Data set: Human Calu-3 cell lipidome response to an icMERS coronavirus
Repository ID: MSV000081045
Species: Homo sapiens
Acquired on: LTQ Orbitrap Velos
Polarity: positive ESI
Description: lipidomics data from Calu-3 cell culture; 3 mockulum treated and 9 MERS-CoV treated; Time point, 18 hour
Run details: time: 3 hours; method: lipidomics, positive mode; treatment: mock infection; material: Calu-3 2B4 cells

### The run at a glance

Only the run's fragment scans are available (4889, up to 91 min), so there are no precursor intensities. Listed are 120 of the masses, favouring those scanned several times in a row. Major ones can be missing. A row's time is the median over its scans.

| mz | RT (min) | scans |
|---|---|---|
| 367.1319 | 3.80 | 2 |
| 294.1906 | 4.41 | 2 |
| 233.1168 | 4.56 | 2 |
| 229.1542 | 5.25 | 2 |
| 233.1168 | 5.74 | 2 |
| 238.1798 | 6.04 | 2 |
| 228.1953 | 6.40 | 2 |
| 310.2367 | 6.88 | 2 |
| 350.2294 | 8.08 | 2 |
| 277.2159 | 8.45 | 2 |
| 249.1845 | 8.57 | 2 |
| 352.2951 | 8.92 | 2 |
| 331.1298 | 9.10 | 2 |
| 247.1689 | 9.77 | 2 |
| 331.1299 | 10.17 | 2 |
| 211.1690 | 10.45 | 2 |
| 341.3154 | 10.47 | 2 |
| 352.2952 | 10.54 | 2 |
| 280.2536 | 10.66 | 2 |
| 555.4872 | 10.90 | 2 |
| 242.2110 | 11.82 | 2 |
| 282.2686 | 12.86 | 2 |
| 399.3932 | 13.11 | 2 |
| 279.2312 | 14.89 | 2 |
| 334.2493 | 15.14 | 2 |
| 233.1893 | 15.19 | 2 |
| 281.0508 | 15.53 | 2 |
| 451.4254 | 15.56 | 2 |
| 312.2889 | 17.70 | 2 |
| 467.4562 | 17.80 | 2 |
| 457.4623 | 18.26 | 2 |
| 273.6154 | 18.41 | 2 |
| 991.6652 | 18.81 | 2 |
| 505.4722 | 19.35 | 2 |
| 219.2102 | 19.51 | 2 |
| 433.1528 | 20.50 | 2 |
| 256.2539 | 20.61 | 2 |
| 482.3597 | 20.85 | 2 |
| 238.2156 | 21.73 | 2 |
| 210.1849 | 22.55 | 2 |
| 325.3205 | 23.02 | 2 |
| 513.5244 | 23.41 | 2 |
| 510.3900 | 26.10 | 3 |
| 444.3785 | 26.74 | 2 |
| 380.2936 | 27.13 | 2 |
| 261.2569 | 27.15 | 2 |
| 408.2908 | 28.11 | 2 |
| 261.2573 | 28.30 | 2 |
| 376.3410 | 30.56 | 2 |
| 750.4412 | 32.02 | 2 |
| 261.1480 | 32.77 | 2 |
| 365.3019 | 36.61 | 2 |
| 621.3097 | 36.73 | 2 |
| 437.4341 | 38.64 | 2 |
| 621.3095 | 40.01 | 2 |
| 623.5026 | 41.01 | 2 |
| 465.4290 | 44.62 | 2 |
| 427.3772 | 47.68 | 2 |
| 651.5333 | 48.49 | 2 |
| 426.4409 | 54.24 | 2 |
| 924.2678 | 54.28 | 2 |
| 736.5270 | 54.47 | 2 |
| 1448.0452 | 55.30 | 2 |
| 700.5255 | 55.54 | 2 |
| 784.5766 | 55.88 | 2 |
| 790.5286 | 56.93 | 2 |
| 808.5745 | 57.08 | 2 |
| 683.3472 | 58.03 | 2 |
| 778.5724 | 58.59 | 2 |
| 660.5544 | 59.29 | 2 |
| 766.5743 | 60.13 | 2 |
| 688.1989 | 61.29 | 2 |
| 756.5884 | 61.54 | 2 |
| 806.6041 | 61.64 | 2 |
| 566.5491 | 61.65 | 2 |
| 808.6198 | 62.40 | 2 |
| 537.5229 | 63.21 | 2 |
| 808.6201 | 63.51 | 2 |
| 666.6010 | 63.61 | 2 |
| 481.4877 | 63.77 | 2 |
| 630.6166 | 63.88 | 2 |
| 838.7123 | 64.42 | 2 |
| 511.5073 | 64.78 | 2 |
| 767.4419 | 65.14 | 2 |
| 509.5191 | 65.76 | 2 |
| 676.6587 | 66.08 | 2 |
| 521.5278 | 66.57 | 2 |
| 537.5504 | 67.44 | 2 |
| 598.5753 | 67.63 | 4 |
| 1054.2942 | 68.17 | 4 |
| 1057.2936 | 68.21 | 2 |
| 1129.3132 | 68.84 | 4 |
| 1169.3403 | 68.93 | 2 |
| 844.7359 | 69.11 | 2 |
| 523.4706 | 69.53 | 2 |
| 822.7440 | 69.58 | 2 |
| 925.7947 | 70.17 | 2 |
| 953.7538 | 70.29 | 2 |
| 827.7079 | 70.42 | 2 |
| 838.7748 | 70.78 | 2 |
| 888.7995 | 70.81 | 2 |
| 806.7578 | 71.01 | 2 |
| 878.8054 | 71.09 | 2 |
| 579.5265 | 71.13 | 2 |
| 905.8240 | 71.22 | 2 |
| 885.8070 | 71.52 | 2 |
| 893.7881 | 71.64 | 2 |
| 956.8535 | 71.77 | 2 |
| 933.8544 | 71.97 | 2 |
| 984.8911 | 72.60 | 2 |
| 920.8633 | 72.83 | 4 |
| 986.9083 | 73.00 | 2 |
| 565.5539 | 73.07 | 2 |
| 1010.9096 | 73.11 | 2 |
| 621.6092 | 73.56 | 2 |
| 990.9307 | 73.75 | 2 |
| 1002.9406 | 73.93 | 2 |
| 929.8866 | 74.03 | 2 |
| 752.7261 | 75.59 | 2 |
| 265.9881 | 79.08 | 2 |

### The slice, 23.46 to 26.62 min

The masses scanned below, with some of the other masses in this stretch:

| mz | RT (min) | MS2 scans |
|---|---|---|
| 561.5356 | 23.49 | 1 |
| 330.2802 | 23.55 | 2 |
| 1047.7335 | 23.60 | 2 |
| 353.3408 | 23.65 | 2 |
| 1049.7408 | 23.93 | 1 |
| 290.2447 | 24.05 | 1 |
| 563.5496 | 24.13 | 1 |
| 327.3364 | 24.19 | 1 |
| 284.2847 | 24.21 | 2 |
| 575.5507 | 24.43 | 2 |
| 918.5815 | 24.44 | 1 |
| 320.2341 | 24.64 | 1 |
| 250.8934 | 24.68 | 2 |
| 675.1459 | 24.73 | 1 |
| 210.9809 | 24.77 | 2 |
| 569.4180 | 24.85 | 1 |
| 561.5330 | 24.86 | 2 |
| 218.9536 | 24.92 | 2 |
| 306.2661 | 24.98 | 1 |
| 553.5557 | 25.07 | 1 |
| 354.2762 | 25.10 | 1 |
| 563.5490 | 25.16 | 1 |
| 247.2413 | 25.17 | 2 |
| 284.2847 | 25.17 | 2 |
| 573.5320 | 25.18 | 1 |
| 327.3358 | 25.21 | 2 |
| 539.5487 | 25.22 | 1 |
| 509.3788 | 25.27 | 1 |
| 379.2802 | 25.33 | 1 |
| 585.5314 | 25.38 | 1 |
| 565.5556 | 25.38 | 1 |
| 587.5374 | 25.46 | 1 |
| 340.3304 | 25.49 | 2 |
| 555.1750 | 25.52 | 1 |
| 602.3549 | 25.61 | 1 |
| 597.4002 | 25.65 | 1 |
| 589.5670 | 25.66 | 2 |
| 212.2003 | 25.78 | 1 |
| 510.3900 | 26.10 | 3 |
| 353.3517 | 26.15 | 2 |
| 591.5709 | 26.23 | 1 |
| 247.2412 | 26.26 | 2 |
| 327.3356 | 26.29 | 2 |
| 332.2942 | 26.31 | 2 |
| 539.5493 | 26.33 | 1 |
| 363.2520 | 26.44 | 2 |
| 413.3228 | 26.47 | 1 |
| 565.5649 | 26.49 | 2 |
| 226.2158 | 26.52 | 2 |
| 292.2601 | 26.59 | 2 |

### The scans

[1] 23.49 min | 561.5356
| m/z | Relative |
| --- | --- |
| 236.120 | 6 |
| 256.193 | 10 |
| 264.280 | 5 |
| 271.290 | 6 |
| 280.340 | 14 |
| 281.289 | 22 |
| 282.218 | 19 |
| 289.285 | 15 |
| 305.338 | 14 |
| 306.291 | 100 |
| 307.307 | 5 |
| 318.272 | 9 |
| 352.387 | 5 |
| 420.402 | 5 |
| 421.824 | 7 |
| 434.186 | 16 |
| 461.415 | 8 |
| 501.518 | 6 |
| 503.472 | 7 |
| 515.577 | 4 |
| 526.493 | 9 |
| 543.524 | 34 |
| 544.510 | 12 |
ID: Mass differences fit NH3 to 544.510. Formula candidates: C36H69N2O2+ 0.67. Top candidate: [M+H]+ of C36H68N2O2. If C36H69N2O2+: peaks explained: 544.510 C36H66NO2+, 543.524 C36H67N2O+, 289.285 C16H37N2O2+.

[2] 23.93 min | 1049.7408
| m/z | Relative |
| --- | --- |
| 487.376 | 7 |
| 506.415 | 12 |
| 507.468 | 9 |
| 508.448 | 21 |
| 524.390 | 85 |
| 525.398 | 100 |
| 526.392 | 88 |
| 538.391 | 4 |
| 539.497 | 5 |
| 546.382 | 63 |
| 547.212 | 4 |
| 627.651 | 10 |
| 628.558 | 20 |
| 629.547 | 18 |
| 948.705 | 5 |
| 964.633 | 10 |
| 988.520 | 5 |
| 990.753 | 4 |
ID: Ion formula C52H109N2O14P2+; adduct and structure open. What was isolated is the M+2 isotope of that ion.

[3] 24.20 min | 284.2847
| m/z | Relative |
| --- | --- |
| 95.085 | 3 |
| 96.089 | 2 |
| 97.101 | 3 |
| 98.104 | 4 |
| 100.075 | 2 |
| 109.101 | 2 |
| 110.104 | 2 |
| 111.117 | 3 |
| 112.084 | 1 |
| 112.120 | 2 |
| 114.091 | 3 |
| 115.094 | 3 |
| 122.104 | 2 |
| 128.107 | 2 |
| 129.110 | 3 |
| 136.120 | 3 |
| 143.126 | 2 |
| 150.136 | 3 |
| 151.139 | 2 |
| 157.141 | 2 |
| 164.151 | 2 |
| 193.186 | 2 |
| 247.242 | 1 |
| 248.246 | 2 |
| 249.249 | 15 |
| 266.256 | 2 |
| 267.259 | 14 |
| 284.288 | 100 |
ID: Mass differences fit NH3 to 267.259, H2O + NH3 to 249.249.

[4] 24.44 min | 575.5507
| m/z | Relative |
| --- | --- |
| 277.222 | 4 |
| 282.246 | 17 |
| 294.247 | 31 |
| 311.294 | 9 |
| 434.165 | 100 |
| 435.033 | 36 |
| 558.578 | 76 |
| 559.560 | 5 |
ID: Ion formula C37H71N2O2+; adduct and structure open. This scan alone may not settle the call. Much of the strong signal is not assigned to this ion.

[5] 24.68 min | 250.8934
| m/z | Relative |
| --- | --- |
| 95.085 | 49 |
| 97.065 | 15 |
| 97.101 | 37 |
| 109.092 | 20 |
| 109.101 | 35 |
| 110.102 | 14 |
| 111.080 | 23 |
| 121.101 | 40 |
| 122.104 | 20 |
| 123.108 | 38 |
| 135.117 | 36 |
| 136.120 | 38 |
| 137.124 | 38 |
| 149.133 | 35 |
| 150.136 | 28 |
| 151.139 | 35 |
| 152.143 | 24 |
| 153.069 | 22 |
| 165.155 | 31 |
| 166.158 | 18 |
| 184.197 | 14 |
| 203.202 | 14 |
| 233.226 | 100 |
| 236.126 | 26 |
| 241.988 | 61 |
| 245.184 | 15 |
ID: Unknown.

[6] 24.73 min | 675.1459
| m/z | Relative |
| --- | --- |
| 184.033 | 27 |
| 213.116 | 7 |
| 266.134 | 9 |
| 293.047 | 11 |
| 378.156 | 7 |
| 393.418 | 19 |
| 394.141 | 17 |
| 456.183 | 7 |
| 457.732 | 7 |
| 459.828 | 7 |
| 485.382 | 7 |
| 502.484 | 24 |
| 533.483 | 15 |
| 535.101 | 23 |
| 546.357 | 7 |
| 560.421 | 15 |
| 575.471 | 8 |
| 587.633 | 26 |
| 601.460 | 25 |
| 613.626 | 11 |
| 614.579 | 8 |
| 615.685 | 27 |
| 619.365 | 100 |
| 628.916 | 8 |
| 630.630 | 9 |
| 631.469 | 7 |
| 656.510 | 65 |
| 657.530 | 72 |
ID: Ion formula probably C36H28NaO12+. Much of the strong signal is not assigned to this ion.

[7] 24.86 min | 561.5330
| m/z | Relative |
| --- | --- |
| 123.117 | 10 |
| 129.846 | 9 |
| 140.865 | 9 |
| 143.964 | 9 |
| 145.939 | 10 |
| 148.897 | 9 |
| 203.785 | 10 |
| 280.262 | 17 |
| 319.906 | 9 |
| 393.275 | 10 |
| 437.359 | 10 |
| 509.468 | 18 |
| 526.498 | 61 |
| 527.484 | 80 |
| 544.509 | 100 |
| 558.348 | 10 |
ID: Mass differences fit H2O + NH3 to 526.498. By mass alone: 123.117 C9H15+.

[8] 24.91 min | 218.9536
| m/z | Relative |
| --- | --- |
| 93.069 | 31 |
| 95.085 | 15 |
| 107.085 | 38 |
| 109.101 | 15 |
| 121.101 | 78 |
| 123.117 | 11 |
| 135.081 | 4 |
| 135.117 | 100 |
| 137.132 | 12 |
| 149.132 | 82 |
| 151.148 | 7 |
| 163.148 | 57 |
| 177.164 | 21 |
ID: Not annotated.

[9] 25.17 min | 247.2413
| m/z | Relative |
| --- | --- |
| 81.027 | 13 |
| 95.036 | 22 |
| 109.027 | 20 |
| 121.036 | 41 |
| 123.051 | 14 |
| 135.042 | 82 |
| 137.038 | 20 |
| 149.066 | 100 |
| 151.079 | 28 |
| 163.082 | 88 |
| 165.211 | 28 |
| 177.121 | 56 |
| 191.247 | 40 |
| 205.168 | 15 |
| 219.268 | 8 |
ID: Ion formula C18H31+; adduct and structure open. This scan alone may not settle the call. Much of the strong signal is not assigned to this ion.

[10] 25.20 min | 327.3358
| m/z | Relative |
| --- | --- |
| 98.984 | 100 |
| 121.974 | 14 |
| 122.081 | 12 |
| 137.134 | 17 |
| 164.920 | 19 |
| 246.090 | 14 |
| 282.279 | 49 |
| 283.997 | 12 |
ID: Ion formula C20H43N2O+; adduct and structure open. This scan alone may not settle the call.

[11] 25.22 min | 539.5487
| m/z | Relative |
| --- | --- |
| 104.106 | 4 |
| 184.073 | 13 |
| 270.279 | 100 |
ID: Ion formula probably C34H71N2O2+.
Annotated peaks:
- m/z 104.106 C5H14NO+
- m/z 270.279 C17H36NO+

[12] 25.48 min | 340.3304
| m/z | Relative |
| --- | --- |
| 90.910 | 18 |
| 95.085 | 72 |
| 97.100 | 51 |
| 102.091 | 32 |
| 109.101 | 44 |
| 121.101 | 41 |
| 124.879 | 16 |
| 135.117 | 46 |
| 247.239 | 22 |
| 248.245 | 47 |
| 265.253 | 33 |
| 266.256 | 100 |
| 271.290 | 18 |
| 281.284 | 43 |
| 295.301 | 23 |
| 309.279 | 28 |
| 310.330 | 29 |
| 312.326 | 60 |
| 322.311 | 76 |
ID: By mass alone: 135.117 C10H15+, 121.101 C9H13+, 109.101 C8H13+, 102.091 C5H12NO+, 97.100 C7H13+, 95.085 C7H11+.

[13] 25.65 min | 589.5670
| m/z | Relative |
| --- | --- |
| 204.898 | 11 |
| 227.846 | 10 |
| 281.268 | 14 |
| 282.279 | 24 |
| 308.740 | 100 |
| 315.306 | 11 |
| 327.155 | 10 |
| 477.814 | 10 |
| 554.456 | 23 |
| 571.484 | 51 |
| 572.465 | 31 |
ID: Ion formula probably C38H73N2O2+. This scan alone may not settle the call.

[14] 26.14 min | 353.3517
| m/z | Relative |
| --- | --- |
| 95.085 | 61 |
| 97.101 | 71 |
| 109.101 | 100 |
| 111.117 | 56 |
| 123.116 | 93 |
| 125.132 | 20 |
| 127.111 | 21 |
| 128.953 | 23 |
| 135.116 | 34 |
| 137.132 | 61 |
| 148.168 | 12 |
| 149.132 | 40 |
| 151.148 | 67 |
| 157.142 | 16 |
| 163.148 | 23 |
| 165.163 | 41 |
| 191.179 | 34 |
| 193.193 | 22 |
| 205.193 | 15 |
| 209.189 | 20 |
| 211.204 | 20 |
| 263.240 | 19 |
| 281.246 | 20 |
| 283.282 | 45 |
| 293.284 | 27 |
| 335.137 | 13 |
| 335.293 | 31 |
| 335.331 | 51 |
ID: Ion formula probably C22H45N2O+. This scan alone may not settle the call.
Annotated peaks:
- m/z 95.085 C7H11+
- m/z 97.101 C7H13+
- m/z 109.101 C8H13+
- m/z 111.117 C8H15+
- m/z 123.116 C9H15+
- m/z 125.132 C9H17+
- m/z 127.111 C8H15O+
- m/z 135.116 C10H15+
- m/z 137.132 C10H17+
- m/z 149.132 C11H17+
- m/z 151.148 C11H19+
- m/z 163.148 C12H19+
- m/z 165.163 C12H21+
- m/z 191.179 C14H23+
- m/z 293.284 C20H37O+ loss of C2H8N2

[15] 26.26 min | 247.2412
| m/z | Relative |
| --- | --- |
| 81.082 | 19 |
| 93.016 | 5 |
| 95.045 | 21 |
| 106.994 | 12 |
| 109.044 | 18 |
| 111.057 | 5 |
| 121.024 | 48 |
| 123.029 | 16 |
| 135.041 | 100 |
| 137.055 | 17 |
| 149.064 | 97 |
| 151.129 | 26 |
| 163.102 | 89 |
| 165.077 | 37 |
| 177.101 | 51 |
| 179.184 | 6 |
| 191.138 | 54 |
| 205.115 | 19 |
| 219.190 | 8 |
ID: Ion formula C18H31+; adduct and structure open. This scan alone may not settle the call. Much of the strong signal is not assigned to this ion.

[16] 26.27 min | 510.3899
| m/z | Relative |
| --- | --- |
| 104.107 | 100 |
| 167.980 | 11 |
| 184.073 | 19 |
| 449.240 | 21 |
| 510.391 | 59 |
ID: Tentatively the lipid LPC O-18:0 (C26H56NO6P, [M+H]+).
Annotated peaks:
- m/z 104.107 C5H14NO+
- m/z 184.073 C5H15NO4P+
- m/z 510.391 precursor

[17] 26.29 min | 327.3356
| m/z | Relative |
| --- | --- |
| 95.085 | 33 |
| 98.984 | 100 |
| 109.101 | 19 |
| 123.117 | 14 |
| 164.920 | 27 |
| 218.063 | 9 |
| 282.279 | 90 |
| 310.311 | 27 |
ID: Mass differences fit C2H7N to 282.279. By mass alone: 123.117 C9H15+, 109.101 C8H13+, 95.085 C7H11+.

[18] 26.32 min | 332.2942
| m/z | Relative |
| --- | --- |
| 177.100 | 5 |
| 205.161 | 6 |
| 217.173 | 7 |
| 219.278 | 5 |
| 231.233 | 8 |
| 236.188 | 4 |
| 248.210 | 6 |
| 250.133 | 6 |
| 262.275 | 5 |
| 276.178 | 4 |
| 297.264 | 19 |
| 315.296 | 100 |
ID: Ion formula C22H38NO+; adduct and structure open. This scan alone may not settle the call. Much of the strong signal is not assigned to this ion.

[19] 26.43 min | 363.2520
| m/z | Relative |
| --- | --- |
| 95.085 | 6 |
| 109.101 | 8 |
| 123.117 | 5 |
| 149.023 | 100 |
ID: [M+H]+ of C22H34O4; a weak lead is Diheptyl phthalate, CCCCCCCOC(=O)c1ccccc1C(=O)OCCCCCCC or something close to it.
Annotated peaks:
- m/z 95.085 C7H11+
- m/z 109.101 C8H13+
- m/z 123.117 C9H15+
- m/z 149.023 C8H5O3+

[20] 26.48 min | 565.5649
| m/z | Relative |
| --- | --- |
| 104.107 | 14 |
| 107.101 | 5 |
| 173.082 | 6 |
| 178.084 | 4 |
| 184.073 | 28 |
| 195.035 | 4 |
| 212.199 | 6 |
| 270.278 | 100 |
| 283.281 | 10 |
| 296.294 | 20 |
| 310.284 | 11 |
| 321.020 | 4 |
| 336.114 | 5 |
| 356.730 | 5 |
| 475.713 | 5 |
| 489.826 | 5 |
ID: Ion formula probably C36H73N2O2+.
Annotated peaks:
- m/z 104.107 C5H14NO+
- m/z 270.278 C17H36NO+
- m/z 296.294 C19H38NO+

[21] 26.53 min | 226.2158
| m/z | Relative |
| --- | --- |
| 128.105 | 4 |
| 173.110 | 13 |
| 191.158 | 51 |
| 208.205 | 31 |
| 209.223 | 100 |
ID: Ion formula C14H28NO+; adduct and structure open. This scan alone may not settle the call. Much of the strong signal is not assigned to this ion.

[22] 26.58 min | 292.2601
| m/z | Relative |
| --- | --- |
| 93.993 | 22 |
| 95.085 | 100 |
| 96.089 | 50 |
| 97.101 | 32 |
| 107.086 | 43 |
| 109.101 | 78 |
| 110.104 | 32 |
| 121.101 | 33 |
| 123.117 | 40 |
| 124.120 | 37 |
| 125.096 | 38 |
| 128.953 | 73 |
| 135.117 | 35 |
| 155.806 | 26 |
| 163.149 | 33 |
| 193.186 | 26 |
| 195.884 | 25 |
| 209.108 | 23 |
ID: By mass alone: 97.101 C7H13+.

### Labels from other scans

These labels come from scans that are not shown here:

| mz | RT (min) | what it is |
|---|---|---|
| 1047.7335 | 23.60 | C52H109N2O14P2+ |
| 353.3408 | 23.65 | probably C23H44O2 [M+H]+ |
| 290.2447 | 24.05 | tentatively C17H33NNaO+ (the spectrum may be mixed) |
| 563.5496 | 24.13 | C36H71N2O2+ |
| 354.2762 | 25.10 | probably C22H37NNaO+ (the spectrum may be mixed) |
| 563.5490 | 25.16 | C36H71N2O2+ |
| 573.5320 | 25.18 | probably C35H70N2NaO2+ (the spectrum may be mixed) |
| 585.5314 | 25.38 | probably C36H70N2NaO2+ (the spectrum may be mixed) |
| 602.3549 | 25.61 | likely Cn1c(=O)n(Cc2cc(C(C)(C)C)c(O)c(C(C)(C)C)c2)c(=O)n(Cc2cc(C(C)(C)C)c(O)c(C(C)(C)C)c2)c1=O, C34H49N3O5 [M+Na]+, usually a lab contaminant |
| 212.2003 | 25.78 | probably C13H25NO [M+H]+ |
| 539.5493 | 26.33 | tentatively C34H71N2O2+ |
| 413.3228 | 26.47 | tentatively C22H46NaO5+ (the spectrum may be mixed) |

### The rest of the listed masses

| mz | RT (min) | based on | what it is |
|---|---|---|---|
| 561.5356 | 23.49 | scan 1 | unlabelled |
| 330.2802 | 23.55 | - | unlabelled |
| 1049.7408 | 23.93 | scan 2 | perhaps an isotope peak of C52H109N2O14P2+ |
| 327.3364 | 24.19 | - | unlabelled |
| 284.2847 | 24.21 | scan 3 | unlabelled |
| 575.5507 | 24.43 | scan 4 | probably C37H71N2O2+ (the spectrum may be mixed) |
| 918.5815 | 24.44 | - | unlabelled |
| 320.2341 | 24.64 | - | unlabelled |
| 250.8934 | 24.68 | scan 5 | unlabelled |
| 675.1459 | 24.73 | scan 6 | tentatively C36H28NaO12+ (the spectrum may be mixed) |
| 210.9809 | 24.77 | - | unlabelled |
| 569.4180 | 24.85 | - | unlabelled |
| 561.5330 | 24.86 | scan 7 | unlabelled |
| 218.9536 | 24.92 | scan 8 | unlabelled |
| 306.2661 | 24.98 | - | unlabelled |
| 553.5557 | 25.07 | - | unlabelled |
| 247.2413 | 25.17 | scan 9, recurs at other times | probably C18H31+ (the spectrum may be mixed) (perhaps background, or a peak's tail) |
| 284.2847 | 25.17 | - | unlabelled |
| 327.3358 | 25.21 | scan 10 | probably C20H43N2O+ |
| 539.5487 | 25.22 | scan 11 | tentatively C34H71N2O2+ |
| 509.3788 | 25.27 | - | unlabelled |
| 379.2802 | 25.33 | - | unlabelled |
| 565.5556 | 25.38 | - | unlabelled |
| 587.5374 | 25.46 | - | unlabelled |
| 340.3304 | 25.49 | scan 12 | unlabelled |
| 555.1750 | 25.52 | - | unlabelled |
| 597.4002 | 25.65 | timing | probably [M+NH4]+ of the molecule that gives 602.3549 (C34H49N3O5), usually a lab contaminant |
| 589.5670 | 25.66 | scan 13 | tentatively C38H73N2O2+ |
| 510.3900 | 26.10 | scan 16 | tentatively LPC O-18:0, C26H56NO6P [M+H]+ |
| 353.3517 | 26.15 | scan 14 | tentatively C22H45N2O+ |
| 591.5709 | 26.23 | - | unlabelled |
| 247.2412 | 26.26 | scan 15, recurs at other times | probably C18H31+ (the spectrum may be mixed) (perhaps background, or a peak's tail) |
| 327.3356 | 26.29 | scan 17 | unlabelled |
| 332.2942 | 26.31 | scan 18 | probably C22H38NO+ (the spectrum may be mixed) |
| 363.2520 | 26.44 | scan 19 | tentatively Diheptyl phthalate or an isomer, C22H34O4 [M+H]+, usually a lab contaminant |
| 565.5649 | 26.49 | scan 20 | tentatively C36H73N2O2+ |
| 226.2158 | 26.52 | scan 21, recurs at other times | probably C14H28NO+ (the spectrum may be mixed) (perhaps background, or a peak's tail) |
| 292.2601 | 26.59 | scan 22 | unlabelled |

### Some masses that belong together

- At 25.61 min, 2 masses probably come from one molecule, likely Cn1c(=O)n(Cc2cc(C(C)(C)C)c(O)c(C(C)(C)C)c2)c(=O)n(Cc2cc(C(C)(C)C)c(O)c(C(C)(C)C)c2)c1=O (C34H49N3O5), usually a lab contaminant: 602.3549 [M+Na]+ and 597.4002 [M+NH4]+.